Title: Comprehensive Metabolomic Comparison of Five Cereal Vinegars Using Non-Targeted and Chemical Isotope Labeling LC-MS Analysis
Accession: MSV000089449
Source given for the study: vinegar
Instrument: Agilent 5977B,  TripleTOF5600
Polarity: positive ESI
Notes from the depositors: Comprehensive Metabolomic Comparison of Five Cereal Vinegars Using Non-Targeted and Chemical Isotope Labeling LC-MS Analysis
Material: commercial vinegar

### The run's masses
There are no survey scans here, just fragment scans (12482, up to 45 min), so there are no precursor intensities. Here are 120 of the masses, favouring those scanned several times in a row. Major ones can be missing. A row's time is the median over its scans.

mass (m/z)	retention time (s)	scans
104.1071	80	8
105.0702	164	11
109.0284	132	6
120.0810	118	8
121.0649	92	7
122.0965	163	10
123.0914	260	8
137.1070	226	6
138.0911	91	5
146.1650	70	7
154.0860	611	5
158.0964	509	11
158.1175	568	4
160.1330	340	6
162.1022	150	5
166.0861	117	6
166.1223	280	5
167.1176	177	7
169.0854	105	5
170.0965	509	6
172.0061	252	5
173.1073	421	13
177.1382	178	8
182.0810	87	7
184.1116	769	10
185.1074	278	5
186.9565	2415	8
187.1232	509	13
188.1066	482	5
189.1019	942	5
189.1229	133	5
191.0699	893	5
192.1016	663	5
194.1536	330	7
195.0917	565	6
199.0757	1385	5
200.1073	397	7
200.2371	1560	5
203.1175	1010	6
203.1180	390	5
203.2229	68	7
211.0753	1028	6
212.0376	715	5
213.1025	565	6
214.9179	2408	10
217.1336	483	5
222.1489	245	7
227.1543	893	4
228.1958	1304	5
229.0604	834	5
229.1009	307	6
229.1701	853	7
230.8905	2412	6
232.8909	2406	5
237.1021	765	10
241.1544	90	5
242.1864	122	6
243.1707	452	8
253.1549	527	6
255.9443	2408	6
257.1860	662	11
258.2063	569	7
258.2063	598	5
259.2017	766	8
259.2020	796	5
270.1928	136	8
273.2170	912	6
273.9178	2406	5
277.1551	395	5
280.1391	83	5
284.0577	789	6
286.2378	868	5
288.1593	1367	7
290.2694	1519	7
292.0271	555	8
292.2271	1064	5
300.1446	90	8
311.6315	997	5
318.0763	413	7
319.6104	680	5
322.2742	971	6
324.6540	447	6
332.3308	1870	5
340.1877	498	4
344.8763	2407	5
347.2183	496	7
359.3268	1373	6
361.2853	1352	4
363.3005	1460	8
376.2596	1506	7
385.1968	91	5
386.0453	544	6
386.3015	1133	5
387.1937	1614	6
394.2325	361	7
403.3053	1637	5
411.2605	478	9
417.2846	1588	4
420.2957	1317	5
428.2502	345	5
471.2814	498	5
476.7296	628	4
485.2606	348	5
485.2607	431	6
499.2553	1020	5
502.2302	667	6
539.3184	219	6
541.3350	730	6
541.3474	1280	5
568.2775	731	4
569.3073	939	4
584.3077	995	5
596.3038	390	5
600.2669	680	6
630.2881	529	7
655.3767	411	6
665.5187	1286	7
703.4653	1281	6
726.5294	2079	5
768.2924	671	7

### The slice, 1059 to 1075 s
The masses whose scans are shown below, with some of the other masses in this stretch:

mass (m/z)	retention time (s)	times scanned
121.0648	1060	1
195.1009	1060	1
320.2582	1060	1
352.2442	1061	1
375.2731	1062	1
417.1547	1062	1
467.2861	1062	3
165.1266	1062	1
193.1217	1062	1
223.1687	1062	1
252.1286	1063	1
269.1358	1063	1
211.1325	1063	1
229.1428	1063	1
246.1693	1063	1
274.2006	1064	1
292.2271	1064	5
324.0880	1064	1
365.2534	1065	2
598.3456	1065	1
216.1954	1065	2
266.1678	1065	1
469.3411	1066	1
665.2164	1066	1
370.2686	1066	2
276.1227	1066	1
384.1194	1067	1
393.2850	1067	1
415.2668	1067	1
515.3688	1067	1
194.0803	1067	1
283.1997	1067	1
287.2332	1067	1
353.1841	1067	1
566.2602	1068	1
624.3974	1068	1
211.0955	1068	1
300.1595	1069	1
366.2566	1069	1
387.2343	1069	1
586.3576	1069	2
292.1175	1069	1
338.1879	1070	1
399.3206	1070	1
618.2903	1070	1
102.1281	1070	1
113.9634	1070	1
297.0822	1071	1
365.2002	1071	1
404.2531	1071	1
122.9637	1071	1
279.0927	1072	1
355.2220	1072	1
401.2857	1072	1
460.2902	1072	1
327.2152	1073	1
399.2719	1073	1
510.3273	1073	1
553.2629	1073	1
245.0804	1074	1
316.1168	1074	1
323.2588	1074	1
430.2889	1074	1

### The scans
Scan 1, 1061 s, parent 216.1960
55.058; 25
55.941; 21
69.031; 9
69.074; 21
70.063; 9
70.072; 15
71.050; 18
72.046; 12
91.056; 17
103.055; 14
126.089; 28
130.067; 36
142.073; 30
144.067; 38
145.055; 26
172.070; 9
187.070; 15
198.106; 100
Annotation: Ion formula probably C12H26NO2+. Some main peaks are unassigned, so the spectrum may be mixed.

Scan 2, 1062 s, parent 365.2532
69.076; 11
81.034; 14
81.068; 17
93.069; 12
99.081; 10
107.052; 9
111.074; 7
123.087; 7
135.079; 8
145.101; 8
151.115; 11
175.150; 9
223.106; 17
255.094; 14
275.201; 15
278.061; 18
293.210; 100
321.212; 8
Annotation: Low-mass fragments fit 145.101 C11H13+, 81.034 C5H5O+.

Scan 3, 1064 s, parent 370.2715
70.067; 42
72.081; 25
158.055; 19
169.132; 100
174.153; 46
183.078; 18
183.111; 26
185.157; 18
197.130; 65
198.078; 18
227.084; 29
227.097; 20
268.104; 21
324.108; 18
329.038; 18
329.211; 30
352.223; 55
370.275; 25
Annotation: Low-mass fragments fit 72.081 C4H10N+.

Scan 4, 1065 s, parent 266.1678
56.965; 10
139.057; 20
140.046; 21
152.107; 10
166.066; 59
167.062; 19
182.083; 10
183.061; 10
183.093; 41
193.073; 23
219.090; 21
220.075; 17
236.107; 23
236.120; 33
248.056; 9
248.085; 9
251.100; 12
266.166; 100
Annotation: Not annotated.

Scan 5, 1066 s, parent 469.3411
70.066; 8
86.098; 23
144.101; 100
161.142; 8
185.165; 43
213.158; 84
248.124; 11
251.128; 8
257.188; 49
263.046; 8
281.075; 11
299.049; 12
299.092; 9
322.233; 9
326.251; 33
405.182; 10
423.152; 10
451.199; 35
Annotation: Low-mass fragments fit 86.098 C5H12N+, 70.066 C4H8N+. Possible markers: 86.098 (leucine or isoleucine immonium).

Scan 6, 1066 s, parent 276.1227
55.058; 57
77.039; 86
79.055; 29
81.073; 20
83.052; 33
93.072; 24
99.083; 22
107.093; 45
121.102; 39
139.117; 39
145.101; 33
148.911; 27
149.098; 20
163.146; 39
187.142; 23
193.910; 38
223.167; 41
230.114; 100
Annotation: Ion formula probably C15H18NO4+. Some main peaks are unassigned, so the spectrum may be mixed.

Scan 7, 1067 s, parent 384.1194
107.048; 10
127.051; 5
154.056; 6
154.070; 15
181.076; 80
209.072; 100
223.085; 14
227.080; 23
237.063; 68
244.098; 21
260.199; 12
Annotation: Likely formula C19H17N3O6 ([M+H]+, ion C19H18N3O6+). (p = 0.87). Likely class: Carboxylic acids and derivatives.
Candidates for C19H17N3O6 [M+H]+, with the chance of each: CC(=O)c1nc(C(=O)NC(CCC(=O)O)C(=O)O)cc2c1[nH]c1ccccc12 (0.48); other (0.52)
Peak formulas, by exact mass: 244.098: C14H14NO3+; 237.063: C11H11NO5+•; 227.080: C10H13NO5+•; 223.085: C11H13NO4+•; 209.072: C13H9N2O+; 181.076: C12H9N2+; 127.051: C5H7N2O2+

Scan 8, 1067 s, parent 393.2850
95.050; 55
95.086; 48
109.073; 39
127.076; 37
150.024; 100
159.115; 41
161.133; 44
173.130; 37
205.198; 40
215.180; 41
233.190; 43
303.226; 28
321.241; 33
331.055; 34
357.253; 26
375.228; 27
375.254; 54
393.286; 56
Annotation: Low-mass fragments fit 161.133 C12H17+, 127.076 C7H11O2+, 95.086 C7H11+, 95.050 C6H7O+.

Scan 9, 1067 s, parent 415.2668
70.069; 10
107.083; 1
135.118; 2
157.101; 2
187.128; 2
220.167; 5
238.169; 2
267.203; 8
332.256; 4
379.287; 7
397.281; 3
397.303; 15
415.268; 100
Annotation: Low-mass fragments fit 157.101 C12H13+, 135.118 C10H15+.

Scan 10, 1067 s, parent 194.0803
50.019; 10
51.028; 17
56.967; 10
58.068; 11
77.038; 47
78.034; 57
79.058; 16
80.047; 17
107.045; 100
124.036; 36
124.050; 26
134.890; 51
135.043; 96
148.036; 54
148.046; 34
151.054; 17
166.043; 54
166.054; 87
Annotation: Ion formula probably C10H12NO3+. The call may need more than this one scan. Some main peaks are unassigned, so the spectrum may be mixed.

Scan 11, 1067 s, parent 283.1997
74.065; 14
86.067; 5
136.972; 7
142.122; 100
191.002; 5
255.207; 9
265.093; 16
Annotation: Tentative formulas, best first: C15H27N2O3+ 0.14.

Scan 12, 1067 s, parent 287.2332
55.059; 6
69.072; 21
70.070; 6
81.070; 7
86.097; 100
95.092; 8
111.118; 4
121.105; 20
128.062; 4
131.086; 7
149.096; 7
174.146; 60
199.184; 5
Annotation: Low-mass fragments fit 86.097 C5H12N+, 81.070 C6H9+. Possible markers: 86.097 (leucine or isoleucine immonium).

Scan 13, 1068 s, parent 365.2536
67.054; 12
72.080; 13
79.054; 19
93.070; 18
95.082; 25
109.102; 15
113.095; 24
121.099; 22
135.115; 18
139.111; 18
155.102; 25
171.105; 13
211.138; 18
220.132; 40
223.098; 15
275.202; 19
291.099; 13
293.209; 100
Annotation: Ion formula probably C18H37O7+.

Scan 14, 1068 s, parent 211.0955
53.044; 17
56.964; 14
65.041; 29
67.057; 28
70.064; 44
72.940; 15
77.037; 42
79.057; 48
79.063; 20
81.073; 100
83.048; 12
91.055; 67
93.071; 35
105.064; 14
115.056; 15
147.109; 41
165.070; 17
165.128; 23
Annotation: Low-mass fragments fit 93.071 C7H9+, 91.055 C7H7+, 70.064 C4H8N+. Possible markers: 91.055 (benzyl or tropylium), 70.064 (proline immonium).

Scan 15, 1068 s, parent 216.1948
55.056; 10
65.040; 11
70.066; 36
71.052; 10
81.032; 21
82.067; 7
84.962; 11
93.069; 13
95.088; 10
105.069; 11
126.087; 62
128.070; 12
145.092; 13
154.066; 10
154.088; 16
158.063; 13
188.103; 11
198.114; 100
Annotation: Ion formula probably C12H26NO2+. This scan alone may not settle the call. Some main peaks are unassigned, so the spectrum may be mixed.

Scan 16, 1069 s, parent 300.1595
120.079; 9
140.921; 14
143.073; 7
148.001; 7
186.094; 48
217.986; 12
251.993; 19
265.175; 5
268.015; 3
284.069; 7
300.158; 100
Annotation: Ion formula probably C18H22NO3+.

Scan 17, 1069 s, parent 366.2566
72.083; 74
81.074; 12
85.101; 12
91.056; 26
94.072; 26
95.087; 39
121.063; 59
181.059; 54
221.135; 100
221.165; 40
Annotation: Low-mass fragments fit 95.087 C7H11+, 85.101 C6H13+.

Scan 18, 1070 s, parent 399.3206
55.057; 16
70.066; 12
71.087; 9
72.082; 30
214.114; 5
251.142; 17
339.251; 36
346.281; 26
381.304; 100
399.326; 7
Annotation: Low-mass fragments fit 72.082 C4H10N+, 71.087 C5H11+, 70.066 C4H8N+.

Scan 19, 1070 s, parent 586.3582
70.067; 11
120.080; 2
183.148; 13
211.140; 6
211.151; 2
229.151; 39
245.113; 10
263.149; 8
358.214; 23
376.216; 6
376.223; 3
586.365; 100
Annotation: Likely formula C31H47N5O6 ([M+H]+, ion C31H48N5O6+). (p = 0.75).
Peak formulas, by exact mass: 586.365: C31H48N5O6+ precursor; 376.223: C20H30N3O4+; 358.214: C20H28N3O3+; 263.149: C12H23O6+; 245.113: C10H17N2O5+; 211.140: C6H19N4O4+; 120.080: C8H10N+

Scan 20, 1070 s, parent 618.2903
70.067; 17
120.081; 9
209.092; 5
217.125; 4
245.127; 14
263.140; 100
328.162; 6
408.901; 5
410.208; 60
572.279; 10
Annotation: Ion formula probably C33H40N5O7+. (p = 0.79).
Candidates for C33H39N5O7 [M+H]+, with the chance of each: O=C1CCC(C(=O)N2CCCC2C(=O)NC(Cc2ccccc2)C(=O)N2CCCC2C(=O)NC(Cc2ccccc2)C(=O)O)N1 (in silico) (0.11); other (0.89)
Peak formulas, by exact mass: 410.208: C23H28N3O4+; 328.162: C13H22N5O5+; 263.140: C14H19N2O3+; 209.092: C10H13N2O3+; 120.081: C8H10N+

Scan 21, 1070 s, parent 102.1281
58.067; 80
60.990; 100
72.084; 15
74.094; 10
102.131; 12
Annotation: Ion formula probably C6H16N+. The call may need more than this one scan. Some main peaks are unassigned, so the spectrum may be mixed.

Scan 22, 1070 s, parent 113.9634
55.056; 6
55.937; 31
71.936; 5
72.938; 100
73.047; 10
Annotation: Likely inorganic or metal-containing ion. (p = 0.80)

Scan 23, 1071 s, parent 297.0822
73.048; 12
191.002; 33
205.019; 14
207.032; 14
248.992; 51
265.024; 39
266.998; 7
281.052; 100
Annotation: Likely siloxane background ion. (p = 0.95)

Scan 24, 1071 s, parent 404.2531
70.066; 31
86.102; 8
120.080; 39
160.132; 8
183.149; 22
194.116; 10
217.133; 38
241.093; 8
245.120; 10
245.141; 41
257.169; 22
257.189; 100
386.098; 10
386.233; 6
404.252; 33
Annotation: Likely formula C22H33N3O4 ([M+H]+, ion C22H34N3O4+). (p = 0.92). Likely class: Polypeptides.
Peak formulas, by exact mass: 404.252: C22H34N3O4+ precursor; 257.189: C16H23N3+•; 245.141: C15H19NO2+•; 217.133: C13H17N2O+; 183.149: C10H19N2O+; 120.080: C8H10N+; 70.066: C4H8N+

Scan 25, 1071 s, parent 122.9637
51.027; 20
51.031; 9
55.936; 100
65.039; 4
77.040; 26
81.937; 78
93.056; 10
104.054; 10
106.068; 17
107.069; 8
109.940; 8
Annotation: Likely inorganic or metal-containing ion. (p = 0.80)

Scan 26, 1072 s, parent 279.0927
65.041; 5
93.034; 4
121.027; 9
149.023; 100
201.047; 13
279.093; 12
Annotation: The ion is C18H16OP+. Some main peaks are unassigned, so the spectrum may be mixed.

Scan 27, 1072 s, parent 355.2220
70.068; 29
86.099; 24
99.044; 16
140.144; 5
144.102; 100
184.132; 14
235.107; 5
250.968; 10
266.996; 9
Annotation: Ion formula probably C18H31N2O5+. (p = 0.86).
Peak formulas, by exact mass: 144.102: C7H14NO2+; 140.144: C9H18N+; 99.044: C5H7O2+

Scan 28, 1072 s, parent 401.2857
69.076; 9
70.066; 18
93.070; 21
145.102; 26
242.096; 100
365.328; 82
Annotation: Low-mass fragments fit 145.102 C11H13+, 93.070 C7H9+, 70.066 C4H8N+. Possible markers: 70.066 (proline immonium).

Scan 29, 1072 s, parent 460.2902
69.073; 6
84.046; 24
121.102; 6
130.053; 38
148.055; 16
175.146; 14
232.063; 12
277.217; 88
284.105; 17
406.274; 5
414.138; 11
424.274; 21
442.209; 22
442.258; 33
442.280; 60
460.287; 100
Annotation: Neutral losses: H2O to 442.280. Low-mass fragments fit 121.102 C9H13+.

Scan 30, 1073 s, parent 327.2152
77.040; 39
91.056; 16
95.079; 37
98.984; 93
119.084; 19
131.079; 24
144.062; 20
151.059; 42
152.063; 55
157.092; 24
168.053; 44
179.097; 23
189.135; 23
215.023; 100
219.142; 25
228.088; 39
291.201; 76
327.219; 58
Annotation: Low-mass fragments fit 77.040 C6H5+.

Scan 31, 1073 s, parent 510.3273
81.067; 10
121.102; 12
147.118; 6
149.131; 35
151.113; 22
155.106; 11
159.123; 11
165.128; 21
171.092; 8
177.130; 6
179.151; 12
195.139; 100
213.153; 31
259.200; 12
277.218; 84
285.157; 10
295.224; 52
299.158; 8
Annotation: The ion is C24H48NO10+. (p = 1.00). Likely class: Fatty Acyls.
Peak formulas, by exact mass: 285.157: C11H25O8+; 277.218: C18H29O2+; 213.153: C15H19N+•; 195.139: C12H19O2+; 165.128: C11H17O+; 155.106: C9H15O2+; 151.113: C10H15O+; 121.102: C9H13+

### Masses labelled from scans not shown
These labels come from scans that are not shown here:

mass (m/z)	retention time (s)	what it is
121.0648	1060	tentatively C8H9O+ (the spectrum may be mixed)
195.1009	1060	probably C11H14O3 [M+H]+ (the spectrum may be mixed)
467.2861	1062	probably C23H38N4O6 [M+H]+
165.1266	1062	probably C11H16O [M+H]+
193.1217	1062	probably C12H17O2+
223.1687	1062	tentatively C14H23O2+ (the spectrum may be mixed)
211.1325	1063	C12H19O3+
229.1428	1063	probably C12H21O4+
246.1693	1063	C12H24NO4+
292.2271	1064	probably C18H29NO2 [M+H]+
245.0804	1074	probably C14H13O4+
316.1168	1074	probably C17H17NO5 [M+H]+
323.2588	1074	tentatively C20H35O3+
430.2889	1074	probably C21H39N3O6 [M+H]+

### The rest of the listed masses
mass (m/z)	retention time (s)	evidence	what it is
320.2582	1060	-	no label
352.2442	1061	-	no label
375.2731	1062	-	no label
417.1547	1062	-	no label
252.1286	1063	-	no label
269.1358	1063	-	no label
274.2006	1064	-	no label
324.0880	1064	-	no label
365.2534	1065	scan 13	tentatively C18H37O7+
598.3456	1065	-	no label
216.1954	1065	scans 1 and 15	tentatively C12H26NO2+ (the spectrum may be mixed)
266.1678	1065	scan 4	no label
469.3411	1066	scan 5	no label
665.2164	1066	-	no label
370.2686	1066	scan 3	no label
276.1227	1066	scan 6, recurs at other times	tentatively C15H18NO4+ (the spectrum may be mixed) (perhaps background, or a peak's tail)
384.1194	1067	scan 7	probably C19H17N3O6 [M+H]+
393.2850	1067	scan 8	no label
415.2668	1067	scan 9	no label
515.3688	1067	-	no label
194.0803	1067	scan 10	tentatively C10H12NO3+ (the spectrum may be mixed)
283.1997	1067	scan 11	no label
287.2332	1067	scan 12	no label
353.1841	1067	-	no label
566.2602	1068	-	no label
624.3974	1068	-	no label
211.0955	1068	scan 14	no label
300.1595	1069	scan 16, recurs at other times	tentatively C18H22NO3+ (perhaps background, or a peak's tail)
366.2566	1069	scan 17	no label
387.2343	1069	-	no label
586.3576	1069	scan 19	probably C31H47N5O6 [M+H]+
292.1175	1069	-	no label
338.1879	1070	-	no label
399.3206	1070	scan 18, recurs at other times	no label (perhaps background, or a peak's tail)
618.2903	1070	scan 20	tentatively C33H40N5O7+
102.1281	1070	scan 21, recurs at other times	tentatively C6H16N+ (the spectrum may be mixed) (perhaps background, or a peak's tail)
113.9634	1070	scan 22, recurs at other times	probably an inorganic or metal-containing ion (perhaps background, or a peak's tail)
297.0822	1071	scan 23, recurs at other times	probably a siloxane background ion (perhaps background, or a peak's tail)
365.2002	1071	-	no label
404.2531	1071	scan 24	probably C22H33N3O4 [M+H]+
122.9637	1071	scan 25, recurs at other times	probably an inorganic or metal-containing ion (perhaps background, or a peak's tail)
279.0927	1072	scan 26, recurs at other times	probably C18H16OP+ (the spectrum may be mixed) (perhaps background, or a peak's tail)
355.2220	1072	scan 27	tentatively C18H31N2O5+
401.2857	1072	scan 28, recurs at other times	no label (perhaps background, or a peak's tail)
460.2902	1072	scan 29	no label
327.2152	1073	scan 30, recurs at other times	no label (perhaps background, or a peak's tail)
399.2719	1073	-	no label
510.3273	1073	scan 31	C24H48NO10+
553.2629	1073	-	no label